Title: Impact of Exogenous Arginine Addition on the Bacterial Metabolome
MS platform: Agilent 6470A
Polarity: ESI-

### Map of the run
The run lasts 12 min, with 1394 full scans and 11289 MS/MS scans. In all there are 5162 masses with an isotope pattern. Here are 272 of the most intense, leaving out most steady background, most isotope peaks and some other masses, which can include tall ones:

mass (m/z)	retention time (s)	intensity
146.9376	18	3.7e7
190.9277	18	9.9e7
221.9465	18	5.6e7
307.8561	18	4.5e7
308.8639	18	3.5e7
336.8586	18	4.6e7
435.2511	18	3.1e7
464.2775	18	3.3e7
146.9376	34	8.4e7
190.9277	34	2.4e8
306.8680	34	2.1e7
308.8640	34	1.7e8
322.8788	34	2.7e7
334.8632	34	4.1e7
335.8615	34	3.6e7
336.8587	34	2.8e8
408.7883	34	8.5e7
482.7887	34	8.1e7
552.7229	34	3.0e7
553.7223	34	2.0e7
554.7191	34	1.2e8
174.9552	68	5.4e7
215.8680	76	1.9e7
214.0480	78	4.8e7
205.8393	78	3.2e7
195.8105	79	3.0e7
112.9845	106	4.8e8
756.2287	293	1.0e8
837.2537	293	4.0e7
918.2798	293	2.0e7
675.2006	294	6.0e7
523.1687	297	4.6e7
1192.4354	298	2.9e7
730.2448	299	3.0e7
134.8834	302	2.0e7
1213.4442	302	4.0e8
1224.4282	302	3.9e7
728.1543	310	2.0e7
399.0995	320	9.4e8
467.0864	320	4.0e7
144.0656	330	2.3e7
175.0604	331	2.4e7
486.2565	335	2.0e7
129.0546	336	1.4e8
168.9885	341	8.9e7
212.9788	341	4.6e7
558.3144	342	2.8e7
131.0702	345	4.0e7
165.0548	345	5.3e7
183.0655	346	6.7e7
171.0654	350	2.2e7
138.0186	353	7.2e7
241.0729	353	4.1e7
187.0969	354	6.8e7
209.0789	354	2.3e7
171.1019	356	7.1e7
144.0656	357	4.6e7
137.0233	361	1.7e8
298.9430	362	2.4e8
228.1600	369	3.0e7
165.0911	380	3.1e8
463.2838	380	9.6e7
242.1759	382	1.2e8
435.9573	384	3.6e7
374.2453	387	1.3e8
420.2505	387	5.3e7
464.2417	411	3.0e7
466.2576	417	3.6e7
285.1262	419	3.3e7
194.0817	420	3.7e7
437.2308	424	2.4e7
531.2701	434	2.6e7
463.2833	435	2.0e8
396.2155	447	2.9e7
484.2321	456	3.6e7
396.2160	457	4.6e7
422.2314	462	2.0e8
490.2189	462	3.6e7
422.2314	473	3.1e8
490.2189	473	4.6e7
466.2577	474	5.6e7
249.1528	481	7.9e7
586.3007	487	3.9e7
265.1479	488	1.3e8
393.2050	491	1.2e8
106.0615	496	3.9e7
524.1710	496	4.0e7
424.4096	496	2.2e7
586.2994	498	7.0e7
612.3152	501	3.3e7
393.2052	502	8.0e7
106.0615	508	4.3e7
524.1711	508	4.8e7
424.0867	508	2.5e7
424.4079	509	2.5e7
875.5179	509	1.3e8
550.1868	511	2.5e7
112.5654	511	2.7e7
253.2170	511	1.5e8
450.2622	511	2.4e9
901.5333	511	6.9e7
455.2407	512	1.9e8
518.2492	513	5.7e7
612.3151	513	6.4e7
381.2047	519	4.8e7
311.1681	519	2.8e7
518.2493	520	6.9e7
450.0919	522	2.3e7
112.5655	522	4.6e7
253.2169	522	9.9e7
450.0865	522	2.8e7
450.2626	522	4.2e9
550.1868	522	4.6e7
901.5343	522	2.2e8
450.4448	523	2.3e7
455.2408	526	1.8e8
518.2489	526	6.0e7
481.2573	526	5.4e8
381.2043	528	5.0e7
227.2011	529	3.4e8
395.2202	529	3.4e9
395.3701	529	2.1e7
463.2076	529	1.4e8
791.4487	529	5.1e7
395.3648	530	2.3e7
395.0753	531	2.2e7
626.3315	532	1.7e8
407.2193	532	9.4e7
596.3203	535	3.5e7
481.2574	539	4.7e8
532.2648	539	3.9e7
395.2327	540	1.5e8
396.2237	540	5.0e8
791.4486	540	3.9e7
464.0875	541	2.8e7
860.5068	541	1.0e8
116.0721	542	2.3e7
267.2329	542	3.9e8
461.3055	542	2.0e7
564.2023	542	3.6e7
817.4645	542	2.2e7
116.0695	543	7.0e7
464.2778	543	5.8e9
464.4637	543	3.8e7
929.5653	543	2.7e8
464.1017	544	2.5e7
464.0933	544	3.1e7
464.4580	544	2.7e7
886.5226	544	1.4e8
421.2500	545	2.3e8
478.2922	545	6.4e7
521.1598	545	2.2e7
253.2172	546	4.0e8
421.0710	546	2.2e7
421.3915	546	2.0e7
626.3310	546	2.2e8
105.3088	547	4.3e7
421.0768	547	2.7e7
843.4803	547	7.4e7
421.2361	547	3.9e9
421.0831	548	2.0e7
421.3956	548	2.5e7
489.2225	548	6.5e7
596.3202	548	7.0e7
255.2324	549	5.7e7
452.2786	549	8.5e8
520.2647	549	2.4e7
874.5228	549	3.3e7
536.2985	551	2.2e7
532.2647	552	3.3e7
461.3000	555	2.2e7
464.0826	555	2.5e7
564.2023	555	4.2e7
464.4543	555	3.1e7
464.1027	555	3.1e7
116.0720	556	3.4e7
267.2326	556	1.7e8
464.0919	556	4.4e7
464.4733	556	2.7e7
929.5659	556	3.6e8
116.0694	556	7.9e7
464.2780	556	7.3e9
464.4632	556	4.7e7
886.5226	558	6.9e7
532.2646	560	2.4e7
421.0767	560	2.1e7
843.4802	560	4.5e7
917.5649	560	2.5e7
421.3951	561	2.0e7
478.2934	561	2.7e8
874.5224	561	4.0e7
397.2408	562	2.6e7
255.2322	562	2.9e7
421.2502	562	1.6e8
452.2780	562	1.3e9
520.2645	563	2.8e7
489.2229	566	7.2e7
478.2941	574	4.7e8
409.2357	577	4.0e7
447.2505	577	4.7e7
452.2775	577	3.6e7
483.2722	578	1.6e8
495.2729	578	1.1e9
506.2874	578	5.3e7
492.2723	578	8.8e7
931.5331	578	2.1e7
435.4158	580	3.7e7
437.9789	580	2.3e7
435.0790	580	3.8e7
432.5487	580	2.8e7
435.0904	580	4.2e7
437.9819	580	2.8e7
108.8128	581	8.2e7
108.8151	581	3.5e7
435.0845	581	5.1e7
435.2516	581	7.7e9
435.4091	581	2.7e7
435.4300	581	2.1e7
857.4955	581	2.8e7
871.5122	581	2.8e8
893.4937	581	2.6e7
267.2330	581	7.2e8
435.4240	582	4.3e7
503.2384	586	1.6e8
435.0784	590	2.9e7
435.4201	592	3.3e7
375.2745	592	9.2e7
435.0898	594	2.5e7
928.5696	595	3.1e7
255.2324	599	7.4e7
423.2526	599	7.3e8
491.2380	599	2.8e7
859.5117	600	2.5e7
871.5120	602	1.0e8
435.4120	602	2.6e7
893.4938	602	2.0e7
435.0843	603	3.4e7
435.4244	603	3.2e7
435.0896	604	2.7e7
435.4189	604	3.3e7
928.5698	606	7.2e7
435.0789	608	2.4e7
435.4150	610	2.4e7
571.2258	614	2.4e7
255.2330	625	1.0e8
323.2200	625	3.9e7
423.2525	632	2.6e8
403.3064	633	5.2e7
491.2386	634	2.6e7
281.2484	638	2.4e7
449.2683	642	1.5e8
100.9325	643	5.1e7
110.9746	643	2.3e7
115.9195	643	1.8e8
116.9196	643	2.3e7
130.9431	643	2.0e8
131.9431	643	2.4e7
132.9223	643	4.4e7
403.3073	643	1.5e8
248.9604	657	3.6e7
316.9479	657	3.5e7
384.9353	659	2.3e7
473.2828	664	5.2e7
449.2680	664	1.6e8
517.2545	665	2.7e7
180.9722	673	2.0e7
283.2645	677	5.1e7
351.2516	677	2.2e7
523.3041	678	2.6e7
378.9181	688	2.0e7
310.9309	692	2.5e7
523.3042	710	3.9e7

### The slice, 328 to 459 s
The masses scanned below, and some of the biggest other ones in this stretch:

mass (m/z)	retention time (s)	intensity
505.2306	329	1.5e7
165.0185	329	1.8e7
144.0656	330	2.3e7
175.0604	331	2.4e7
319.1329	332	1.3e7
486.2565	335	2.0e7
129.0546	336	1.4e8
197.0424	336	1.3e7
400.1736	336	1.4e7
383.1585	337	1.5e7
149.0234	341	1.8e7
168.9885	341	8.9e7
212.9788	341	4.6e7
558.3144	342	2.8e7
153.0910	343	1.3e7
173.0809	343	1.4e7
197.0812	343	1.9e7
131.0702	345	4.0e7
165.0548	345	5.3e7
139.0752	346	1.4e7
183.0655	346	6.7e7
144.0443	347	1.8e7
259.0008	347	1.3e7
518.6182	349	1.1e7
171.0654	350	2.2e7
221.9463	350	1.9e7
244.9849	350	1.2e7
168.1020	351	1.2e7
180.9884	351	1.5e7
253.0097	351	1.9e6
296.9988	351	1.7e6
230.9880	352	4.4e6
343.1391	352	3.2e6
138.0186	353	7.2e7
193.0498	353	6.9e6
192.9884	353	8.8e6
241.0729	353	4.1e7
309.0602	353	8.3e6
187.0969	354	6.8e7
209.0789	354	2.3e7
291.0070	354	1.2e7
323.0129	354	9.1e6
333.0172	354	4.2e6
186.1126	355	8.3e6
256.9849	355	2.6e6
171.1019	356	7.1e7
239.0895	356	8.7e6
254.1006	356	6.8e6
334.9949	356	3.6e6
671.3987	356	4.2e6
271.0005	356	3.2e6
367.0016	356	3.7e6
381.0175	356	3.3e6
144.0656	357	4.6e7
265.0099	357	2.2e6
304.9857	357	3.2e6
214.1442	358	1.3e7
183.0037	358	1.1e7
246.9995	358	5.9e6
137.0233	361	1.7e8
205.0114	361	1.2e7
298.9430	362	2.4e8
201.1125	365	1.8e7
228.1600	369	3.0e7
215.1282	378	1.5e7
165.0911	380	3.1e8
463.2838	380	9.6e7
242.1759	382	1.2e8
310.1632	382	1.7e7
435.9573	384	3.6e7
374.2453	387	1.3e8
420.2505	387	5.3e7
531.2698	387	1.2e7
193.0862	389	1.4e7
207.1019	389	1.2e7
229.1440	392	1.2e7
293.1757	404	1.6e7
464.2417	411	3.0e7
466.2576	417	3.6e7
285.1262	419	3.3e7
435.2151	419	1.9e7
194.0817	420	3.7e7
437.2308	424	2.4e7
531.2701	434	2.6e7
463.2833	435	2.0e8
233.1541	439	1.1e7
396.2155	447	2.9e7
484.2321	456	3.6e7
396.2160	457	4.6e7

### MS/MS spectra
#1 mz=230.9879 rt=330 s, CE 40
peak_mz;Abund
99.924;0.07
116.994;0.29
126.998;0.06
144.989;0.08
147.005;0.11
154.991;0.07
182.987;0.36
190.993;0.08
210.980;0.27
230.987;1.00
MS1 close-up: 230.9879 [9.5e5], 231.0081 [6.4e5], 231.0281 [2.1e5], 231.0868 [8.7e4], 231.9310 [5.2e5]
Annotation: Tentative composition C7HF6O2-. This scan alone may not settle the call. Estimated probability 0.80. The spectrum may be mixed.
Assigned peaks:
116.994 C5F3-
154.991 C5F5- loss of C2HFO2
210.980 C7F5O2- loss of HF
230.987 C7HF6O2- (precursor)

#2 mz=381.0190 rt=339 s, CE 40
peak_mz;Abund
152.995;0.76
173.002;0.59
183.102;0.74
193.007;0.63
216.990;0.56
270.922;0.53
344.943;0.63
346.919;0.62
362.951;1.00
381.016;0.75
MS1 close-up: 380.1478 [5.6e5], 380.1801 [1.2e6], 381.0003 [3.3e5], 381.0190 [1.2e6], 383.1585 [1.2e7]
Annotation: No confident formula. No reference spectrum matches.

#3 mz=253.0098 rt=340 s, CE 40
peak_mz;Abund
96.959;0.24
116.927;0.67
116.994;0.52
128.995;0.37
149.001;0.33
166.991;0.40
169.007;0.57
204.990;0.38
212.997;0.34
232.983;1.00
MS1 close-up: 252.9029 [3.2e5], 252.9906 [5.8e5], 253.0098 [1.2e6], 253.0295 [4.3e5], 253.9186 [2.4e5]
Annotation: The ion is C7H4F7O2-. Estimated probability 0.97. The spectrum may be mixed.
Assigned peaks:
116.994 C5F3-
149.001 C6HF4-
166.991 C6F5-
169.007 C6H2F5- loss of CH2F2O2
204.990 C6F7- loss of CH4O2

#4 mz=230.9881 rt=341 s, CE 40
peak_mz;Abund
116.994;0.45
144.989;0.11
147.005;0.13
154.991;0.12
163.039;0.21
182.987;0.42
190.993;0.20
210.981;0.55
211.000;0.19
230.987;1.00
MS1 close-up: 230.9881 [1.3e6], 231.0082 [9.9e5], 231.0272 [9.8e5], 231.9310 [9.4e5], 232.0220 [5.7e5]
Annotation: Tentative composition C7HF6O2-. This scan alone may not settle the call. Estimated probability 0.82. The spectrum may be mixed.
Assigned peaks:
116.994 C5F3-
154.991 C5F5- loss of C2HFO2
210.981 C7F5O2- loss of HF
230.987 C7HF6O2- (precursor)

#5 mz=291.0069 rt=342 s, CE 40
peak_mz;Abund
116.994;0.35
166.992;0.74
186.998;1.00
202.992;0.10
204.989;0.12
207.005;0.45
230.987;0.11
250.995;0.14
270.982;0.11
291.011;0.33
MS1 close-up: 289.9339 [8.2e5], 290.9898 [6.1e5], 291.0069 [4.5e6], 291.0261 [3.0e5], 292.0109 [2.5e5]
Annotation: Tentative composition C7H6F6NaO4-. This ion alone may not settle the call. Estimated probability 0.87.
Assigned peaks:
166.992 C6F5-
207.005 C6H4F4NaO2- loss of CH2F2O2
230.987 C7HF6O2-

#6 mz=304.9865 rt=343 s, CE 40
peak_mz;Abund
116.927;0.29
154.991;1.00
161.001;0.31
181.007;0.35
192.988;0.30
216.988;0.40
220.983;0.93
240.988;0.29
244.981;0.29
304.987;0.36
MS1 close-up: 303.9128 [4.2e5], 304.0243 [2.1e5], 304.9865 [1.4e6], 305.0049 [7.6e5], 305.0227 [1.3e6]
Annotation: Tentative composition C7H4F6NaO5-. This ion alone may not settle the call. Estimated probability 0.76. The spectrum may be mixed.
Assigned peaks:
154.991 C5H2F2NaO2-
181.007 C4H3F6O-
192.988 C5H2F4NaO2-
240.988 C6H3F5NaO3- loss of CHFO2
304.987 C7H4F6NaO5- (precursor)

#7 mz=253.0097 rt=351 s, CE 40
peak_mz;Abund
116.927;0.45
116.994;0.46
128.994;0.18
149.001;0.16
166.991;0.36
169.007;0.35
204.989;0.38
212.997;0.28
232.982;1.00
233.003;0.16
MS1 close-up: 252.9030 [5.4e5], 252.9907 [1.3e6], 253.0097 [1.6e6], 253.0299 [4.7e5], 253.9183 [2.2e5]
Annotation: The ion is C7H4F7O2-. Estimated probability 0.97. The spectrum may be mixed.
Assigned peaks:
116.994 C5F3-
149.001 C6HF4-
166.991 C6F5-
169.007 C6H2F5- loss of CH2F2O2
204.989 C6F7- loss of CH4O2
233.003 C7H3F6O2- loss of HF

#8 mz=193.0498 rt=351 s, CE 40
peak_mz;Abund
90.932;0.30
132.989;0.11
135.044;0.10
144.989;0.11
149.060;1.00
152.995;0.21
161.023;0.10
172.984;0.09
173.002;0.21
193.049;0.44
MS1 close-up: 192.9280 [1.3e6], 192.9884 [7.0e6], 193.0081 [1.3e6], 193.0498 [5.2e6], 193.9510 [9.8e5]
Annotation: C10H9O4-; most likely C10H10O4 as [M-H]-. No structure assigned. Estimated probability 0.90.
Assigned peaks:
135.044 C8H7O2- loss of C2H2O2
149.060 C9H9O2- loss of CO2
161.023 C9H5O3- loss of CH4O
193.049 C10H9O4- (precursor)

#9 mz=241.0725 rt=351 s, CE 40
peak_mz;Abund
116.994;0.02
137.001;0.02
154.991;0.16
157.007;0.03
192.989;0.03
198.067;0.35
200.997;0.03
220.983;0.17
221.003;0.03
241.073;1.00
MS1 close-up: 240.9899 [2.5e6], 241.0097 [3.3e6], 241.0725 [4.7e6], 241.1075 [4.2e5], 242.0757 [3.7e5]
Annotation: The ion is C12H9N4O2-. Estimated probability 1.00.
Assigned peaks:
198.067 C11H8N3O- loss of HNCO
241.073 C12H9N4O2- (precursor)

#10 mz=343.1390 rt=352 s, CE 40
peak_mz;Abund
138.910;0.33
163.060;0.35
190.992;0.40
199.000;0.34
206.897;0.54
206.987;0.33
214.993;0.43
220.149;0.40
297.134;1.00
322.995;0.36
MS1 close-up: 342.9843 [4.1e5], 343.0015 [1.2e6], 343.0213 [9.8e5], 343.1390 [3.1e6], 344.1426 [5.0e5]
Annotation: The ion is C16H23O8-. Some main peaks are unassigned, so the spectrum may be mixed. The spectrum may be mixed.

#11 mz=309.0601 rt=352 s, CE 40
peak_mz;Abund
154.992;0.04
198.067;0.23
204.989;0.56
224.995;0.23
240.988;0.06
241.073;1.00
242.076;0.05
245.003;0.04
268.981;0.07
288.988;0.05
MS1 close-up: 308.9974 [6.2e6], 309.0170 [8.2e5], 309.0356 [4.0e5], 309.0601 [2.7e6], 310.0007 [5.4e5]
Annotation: [M-H+HCOONa]- of C12H10N4O2; a weak lead is lumichrome, Cc1cc2nc3[nH]c(=O)[nH]c(=O)c3nc2cc1C or something close to it. This ion alone may not settle the call. Estimated probability 0.51. The spectrum may be mixed.
Assigned peaks:
198.067 C11H8N3O-
241.073 C12H9N4O2- loss of CHNaO2

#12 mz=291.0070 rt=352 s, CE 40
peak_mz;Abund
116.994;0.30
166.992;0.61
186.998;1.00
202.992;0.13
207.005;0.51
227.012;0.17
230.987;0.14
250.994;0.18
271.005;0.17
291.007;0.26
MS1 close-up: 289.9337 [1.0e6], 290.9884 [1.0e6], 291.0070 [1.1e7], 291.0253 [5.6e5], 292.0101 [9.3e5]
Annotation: The ion is C7H6F6NaO4-. This ion alone may not settle the call. Estimated probability 0.91.
Assigned peaks:
166.992 C6F5-
207.005 C6H4F4NaO2- loss of CH2F2O2
230.987 C7HF6O2-
291.007 C7H6F6NaO4- (precursor)

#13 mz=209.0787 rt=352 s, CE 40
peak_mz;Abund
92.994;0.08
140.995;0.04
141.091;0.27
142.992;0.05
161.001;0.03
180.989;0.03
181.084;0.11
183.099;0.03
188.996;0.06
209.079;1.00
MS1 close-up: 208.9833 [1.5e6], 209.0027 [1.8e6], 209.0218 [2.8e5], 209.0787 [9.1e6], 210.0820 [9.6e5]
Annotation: [M+Na-2H]- of C9H16O4, probably Azelaic acid, O=C(O)CCCCCCCC(=O)O. Estimated probability 0.85. Class: Fatty Acyls. This ion alone may not settle the call.
Assigned peaks:
92.994 C3H2NaO2-
141.091 C8H13O2- loss of CHNaO2
181.084 C8H14NaO3- loss of CO
209.079 C9H14NaO4- (precursor)

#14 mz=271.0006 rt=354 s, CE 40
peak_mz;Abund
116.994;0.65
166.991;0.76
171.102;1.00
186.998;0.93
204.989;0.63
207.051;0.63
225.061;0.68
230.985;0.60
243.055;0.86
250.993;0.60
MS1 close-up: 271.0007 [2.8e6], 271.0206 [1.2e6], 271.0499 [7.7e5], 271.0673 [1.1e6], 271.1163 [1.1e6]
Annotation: Neutral losses: HF to 250.993. No confident formula. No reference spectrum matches. The spectrum may be mixed.

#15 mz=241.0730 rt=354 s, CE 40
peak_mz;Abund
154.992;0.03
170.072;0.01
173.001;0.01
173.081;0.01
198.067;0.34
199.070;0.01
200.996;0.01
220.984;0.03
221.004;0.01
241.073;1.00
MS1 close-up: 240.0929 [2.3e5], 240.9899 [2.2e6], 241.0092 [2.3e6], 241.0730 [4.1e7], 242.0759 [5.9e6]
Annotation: Comes out with scan 11, and the two masses fit one molecule, C12H10N4O2, as [M-H+HCOONa]- there and [M-H]- here. [M-H]- of C12H10N4O2, probably lumichrome, Cc1cc2nc3[nH]c(=O)[nH]c(=O)c3nc2cc1C. Estimated probability 0.77. Class: Pteridines and derivatives.
Assigned peaks:
198.067 C11H8N3O- loss of HNCO
241.073 C12H9N4O2- (precursor)
Structure candidates for C12H10N4O2 [M-H]-, most likely first:
lumichrome, Cc1cc2nc3[nH]c(=O)[nH]c(=O)c3nc2cc1C: 0.77
8,9-dimethyl-1H-pyrimido[5,4-c]cinnoline-2,4-dione, Cc1cc2nnc3c(=O)[nH]c(=O)[nH]c3c2cc1C: 0.03
none of these: 0.20

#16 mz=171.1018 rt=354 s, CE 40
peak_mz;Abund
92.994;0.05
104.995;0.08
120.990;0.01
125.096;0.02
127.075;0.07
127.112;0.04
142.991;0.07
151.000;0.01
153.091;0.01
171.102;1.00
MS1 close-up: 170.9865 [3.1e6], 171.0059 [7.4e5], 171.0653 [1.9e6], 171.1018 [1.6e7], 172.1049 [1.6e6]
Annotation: Tentative composition C9H15O3-.

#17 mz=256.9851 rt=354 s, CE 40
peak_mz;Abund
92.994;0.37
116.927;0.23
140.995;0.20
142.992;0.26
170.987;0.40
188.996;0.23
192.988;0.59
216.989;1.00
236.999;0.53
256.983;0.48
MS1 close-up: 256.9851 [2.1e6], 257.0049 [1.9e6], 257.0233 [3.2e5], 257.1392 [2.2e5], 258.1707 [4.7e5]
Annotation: No confident formula. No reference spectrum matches. The spectrum may be mixed.

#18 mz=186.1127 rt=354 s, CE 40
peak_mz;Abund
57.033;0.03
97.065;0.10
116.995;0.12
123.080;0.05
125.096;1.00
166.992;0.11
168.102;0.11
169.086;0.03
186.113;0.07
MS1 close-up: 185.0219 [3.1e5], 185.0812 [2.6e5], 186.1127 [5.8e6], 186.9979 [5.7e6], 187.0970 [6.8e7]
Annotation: The ion is C9H16NO3-. Estimated probability 0.92.
Assigned peaks:
97.065 C6H9O- loss of C3H7NO2
123.080 C8H11O- loss of CH5NO2
125.096 C8H13O- loss of CH3NO2
168.102 C9H14NO2- loss of H2O
186.113 C9H16NO3- (precursor)

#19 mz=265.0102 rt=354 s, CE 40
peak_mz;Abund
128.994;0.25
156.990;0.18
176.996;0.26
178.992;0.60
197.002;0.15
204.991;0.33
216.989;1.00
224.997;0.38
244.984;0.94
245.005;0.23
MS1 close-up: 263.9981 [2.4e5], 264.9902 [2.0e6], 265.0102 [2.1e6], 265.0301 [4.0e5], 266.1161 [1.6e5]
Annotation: Tentative composition C8H4F7O2-. This ion alone may not settle the call. Estimated probability 0.85. The spectrum may be mixed.
Assigned peaks:
216.989 C7F7- loss of CH4O2

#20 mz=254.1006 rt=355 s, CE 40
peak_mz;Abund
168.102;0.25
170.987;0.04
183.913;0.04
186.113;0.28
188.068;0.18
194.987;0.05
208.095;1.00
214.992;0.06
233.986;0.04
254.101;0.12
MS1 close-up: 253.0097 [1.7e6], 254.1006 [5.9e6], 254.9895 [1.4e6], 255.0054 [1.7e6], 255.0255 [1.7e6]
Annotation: Tentative composition C10H17NNaO5-. This ion alone may not settle the call. Estimated probability 0.89.
Assigned peaks:
168.102 C9H14NO2- loss of CH3NaO3
186.113 C9H16NO3- loss of CHNaO2
208.095 C9H15NNaO3- loss of CH2O2
254.101 C10H17NNaO5- (precursor)

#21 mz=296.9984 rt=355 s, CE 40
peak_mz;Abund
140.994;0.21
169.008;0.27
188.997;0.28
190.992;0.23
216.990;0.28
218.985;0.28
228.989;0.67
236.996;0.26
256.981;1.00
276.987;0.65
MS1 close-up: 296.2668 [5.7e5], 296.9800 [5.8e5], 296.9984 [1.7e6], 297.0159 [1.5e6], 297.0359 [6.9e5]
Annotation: No confident formula. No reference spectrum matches. The spectrum may be mixed.

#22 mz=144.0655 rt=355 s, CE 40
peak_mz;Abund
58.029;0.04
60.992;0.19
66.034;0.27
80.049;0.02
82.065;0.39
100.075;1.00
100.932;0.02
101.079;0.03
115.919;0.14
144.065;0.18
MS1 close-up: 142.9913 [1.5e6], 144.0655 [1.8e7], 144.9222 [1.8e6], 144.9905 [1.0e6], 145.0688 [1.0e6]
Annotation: C6H10NO3-; most likely C6H11NO3 as [M-H]-. No structure assigned. Estimated probability 0.97.
Assigned peaks:
58.029 C2H4NO- loss of C4H6O2
60.992 CHO3- loss of C5H9N
66.034 C4H4N- loss of C2H6O3
82.065 C5H8N- loss of CH2O3
100.075 C5H10NO- loss of CO2
144.065 C6H10NO3- (precursor)
Structure candidates for C6H11NO3 [M-H]-, most likely first:
2-(hydroxyimino)isohexanoic acid, CC(C)CC(=NO)C(=O)O: 0.37
none of these: 0.63

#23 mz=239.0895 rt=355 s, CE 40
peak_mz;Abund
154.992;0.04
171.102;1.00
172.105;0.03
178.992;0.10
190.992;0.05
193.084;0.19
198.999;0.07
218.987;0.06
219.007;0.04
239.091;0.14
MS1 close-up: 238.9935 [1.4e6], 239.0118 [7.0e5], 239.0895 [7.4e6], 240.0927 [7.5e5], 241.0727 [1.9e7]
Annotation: Tentative composition C10H16NaO5-. This ion alone may not settle the call. Estimated probability 0.85.
Assigned peaks:
171.102 C9H15O3- loss of CHNaO2
193.084 C9H14NaO3- loss of CH2O2
239.091 C10H16NaO5- (precursor)

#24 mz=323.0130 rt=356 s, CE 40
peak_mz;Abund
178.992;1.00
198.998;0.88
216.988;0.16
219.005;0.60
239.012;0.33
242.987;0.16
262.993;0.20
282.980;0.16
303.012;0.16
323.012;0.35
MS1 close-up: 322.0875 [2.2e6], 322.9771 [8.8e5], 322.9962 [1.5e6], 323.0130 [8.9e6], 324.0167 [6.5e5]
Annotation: Formula only (level 4): ion C8H11F3O8P-; adduct uncertain.
Assigned peaks:
198.998 C2H7F3O5P-
262.993 C6H7F3O6P- loss of C2H4O2
282.980 C5H7F3O8P- loss of C3H4
323.012 C8H11F3O8P- (precursor)

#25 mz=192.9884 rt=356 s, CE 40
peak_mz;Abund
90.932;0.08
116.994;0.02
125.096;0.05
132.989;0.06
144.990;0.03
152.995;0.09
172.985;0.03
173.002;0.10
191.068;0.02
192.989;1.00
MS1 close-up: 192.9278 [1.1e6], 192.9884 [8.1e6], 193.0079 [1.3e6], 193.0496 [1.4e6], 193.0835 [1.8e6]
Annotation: Tentative composition C5F7-. This ion alone may not settle the call.

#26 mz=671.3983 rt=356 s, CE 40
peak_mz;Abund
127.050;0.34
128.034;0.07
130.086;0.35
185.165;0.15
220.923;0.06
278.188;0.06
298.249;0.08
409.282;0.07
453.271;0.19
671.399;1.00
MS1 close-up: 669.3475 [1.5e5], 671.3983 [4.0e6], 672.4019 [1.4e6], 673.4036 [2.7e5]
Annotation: No confident formula. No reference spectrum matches.

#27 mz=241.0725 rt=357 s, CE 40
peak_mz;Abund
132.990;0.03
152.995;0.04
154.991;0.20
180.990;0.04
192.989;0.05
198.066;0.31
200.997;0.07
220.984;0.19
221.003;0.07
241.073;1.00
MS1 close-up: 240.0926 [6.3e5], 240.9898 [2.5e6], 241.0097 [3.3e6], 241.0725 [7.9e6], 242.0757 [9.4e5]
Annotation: Appears at about the same time as scan 11, and together they fit one molecule, C12H10N4O2, as [M-H+HCOONa]- there and [M-H]- here. [M-H]- of C12H10N4O2; a weak lead is lumichrome, Cc1cc2nc3[nH]c(=O)[nH]c(=O)c3nc2cc1C or something close to it.

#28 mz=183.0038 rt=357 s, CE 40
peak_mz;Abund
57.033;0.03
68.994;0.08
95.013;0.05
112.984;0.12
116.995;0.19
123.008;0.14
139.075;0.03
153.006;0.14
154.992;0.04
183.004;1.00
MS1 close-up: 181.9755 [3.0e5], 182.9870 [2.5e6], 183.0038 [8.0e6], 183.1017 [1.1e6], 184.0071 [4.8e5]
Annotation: [M-H]- of C6H4N2O5; a weak lead is 2,4-Dinitrophenol, O=[N+]([O-])c1ccc(O)c([N+](=O)[O-])c1 or something close to it.

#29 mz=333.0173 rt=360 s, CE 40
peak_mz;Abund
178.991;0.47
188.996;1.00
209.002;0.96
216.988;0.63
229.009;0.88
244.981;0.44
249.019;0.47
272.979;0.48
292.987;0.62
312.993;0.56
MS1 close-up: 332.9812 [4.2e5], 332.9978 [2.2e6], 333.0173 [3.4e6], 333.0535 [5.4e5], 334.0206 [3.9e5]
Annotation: Likely cobalt adduct ion: CoC7H18N2O7S-. Estimated probability 0.62. The spectrum may be mixed.

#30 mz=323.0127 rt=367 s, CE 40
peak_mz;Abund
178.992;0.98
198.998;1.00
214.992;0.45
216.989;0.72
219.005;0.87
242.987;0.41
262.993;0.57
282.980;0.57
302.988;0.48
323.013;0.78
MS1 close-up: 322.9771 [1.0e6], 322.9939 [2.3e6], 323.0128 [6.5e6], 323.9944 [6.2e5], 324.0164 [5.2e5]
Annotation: Formula only (level 4): ion C8H11F3O8P-; adduct uncertain.
Assigned peaks:
198.998 C2H7F3O5P-
216.989 C7H6O6P-
219.005 C7H8O6P-
262.993 C6H7F3O6P- loss of C2H4O2
282.980 C5H7F3O8P- loss of C3H4
323.013 C8H11F3O8P- (precursor)

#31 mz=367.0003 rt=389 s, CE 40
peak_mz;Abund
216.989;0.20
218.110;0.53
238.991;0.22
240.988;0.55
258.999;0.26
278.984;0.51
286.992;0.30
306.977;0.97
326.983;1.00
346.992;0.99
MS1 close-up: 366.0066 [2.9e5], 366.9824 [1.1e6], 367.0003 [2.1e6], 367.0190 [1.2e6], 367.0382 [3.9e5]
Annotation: Neutral losses: HF to 346.992, C2H4O2 to 306.977. No confident formula. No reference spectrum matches. The spectrum may be mixed.

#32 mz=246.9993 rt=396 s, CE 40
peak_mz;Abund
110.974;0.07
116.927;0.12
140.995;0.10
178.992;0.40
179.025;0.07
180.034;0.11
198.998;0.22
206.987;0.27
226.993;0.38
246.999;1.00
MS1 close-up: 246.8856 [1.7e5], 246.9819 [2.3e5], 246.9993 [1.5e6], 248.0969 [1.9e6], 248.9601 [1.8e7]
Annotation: Tentative composition C8H2F7O-. This scan alone may not settle the call. Estimated probability 0.70.
Assigned peaks:
178.992 C7F5- loss of CH2F2O
226.993 C8HF6O- loss of HF
246.999 C8H2F7O- (precursor)

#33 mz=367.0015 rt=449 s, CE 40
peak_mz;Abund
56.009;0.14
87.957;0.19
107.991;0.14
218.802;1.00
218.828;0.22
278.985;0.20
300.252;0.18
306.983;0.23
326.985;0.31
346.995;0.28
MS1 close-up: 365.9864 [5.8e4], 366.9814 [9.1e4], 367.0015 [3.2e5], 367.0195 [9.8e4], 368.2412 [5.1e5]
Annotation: Likely inorganic or metal-containing ion. Estimated probability 0.65.

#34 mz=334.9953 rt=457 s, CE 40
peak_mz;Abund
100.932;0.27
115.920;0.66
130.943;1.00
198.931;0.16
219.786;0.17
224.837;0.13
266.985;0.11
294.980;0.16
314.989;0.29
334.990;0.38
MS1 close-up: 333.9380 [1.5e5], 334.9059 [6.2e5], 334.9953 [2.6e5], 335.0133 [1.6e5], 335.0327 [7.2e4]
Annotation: Likely inorganic or metal-containing ion. Estimated probability 0.80. The spectrum may be mixed.

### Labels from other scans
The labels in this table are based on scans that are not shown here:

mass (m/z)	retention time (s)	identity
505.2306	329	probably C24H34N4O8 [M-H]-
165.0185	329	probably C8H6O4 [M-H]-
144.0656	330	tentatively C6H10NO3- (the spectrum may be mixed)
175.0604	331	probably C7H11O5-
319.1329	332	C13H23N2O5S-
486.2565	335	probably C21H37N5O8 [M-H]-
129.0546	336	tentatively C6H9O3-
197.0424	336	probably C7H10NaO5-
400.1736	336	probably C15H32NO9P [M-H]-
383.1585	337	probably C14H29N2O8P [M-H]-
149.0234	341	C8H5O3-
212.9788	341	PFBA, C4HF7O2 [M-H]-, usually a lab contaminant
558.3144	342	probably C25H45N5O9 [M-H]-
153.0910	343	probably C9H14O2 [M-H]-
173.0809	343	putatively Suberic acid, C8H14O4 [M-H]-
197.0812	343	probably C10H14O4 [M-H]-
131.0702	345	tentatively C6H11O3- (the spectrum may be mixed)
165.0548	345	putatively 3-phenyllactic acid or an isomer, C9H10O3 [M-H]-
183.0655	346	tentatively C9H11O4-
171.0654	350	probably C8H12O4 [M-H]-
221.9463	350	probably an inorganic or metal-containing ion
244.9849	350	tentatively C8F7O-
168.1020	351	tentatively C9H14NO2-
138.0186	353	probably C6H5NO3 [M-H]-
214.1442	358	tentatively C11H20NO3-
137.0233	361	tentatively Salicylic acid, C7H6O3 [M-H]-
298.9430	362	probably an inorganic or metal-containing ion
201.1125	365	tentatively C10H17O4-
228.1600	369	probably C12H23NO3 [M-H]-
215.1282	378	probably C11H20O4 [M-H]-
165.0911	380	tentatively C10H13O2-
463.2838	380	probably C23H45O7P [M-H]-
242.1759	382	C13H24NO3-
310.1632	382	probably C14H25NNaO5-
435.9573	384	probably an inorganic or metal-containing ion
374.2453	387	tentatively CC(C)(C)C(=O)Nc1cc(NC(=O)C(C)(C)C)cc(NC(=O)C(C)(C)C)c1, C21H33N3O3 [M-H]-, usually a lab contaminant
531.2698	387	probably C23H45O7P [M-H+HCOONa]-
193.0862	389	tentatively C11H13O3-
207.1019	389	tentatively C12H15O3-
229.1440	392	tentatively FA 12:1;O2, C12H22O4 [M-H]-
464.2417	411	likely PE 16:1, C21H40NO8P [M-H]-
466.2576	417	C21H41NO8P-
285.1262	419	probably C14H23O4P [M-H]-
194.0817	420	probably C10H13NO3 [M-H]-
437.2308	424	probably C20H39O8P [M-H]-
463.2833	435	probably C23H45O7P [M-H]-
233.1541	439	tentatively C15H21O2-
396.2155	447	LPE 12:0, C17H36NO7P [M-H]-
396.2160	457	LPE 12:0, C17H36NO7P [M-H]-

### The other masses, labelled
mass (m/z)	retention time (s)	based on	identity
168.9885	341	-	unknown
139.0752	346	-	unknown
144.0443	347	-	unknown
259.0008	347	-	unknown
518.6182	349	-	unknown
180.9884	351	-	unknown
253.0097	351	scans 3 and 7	C7H4F7O2- (the spectrum may be mixed)
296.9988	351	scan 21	unknown
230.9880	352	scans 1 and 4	tentatively C7HF6O2- (the spectrum may be mixed)
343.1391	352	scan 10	probably C16H23O8- (the spectrum may be mixed)
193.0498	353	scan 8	probably C10H10O4 [M-H]-
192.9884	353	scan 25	tentatively C5F7-
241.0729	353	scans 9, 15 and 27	likely lumichrome, C12H10N4O2 [M-H]-
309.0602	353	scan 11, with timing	probably [M-H+HCOONa]- of the molecule that gives 241.0729 (likely lumichrome)
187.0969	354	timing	probably [M-H]- of the molecule that gives 209.0789 (likely Azelaic acid)
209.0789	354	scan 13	likely Azelaic acid, C9H16O4 [M+Na-2H]-
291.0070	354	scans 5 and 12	tentatively C7H6F6NaO4-
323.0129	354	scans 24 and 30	C8H11F3O8P-
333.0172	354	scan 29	probably a cobalt adduct ion
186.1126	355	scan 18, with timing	C9H16NO3-, probably an in-source fragment of the molecule that gives 254.1006 (tentatively C10H17NNaO5-)
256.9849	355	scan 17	unknown
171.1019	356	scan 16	tentatively C9H15O3-
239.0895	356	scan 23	tentatively C10H16NaO5-
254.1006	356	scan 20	tentatively C10H17NNaO5-
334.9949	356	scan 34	probably an inorganic or metal-containing ion
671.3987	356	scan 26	unknown
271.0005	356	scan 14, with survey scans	probably an isotope peak of 269.0015
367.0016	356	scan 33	probably an inorganic or metal-containing ion
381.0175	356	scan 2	unknown
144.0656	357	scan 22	probably C6H11NO3 [M-H]-
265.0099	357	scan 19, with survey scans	probably an isotope peak of 263.0112, and not the ion that its scan alone suggests
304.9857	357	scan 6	tentatively C7H4F6NaO5- (the spectrum may be mixed)
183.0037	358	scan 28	tentatively 2,4-Dinitrophenol or an isomer, C6H4N2O5 [M-H]-
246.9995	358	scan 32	tentatively C8H2F7O-
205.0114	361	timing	probably [M-H+HCOONa]- of the molecule that gives 137.0233 (tentatively Salicylic acid)
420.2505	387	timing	probably [M+HCOO]- of the molecule that gives 374.2453 (C21H33N3O3), usually a lab contaminant
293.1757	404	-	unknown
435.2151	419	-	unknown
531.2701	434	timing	probably [M-H+HCOONa]- of the molecule that gives 463.2833 (C23H45O7P)
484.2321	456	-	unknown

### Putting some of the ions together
- At 353 s, 2 masses probably come from one molecule, likely lumichrome (C12H10N4O2): 241.0729 [M-H]- and 309.0602 [M-H+HCOONa]-.
- At 354 s, 2 masses probably come from one molecule, likely Azelaic acid (C9H16O4): 209.0789 [M+Na-2H]- and 187.0969 [M-H]-.
- At 361 s, 2 masses probably come from one molecule, tentatively Salicylic acid (C7H6O3): 137.0233 [M-H]- and 205.0114 [M-H+HCOONa]-.
- At 387 s, 2 masses probably come from one molecule, tentatively CC(C)(C)C(=O)Nc1cc(NC(=O)C(C)(C)C)cc(NC(=O)C(C)(C)C)c1 (C21H33N3O3), usually a lab contaminant: 374.2453 [M-H]- and 420.2505 [M+HCOO]-.
- At 435 s, 2 masses probably come from one molecule, C23H45O7P: 463.2833 [M-H]- and 531.2701 [M-H+HCOONa]-.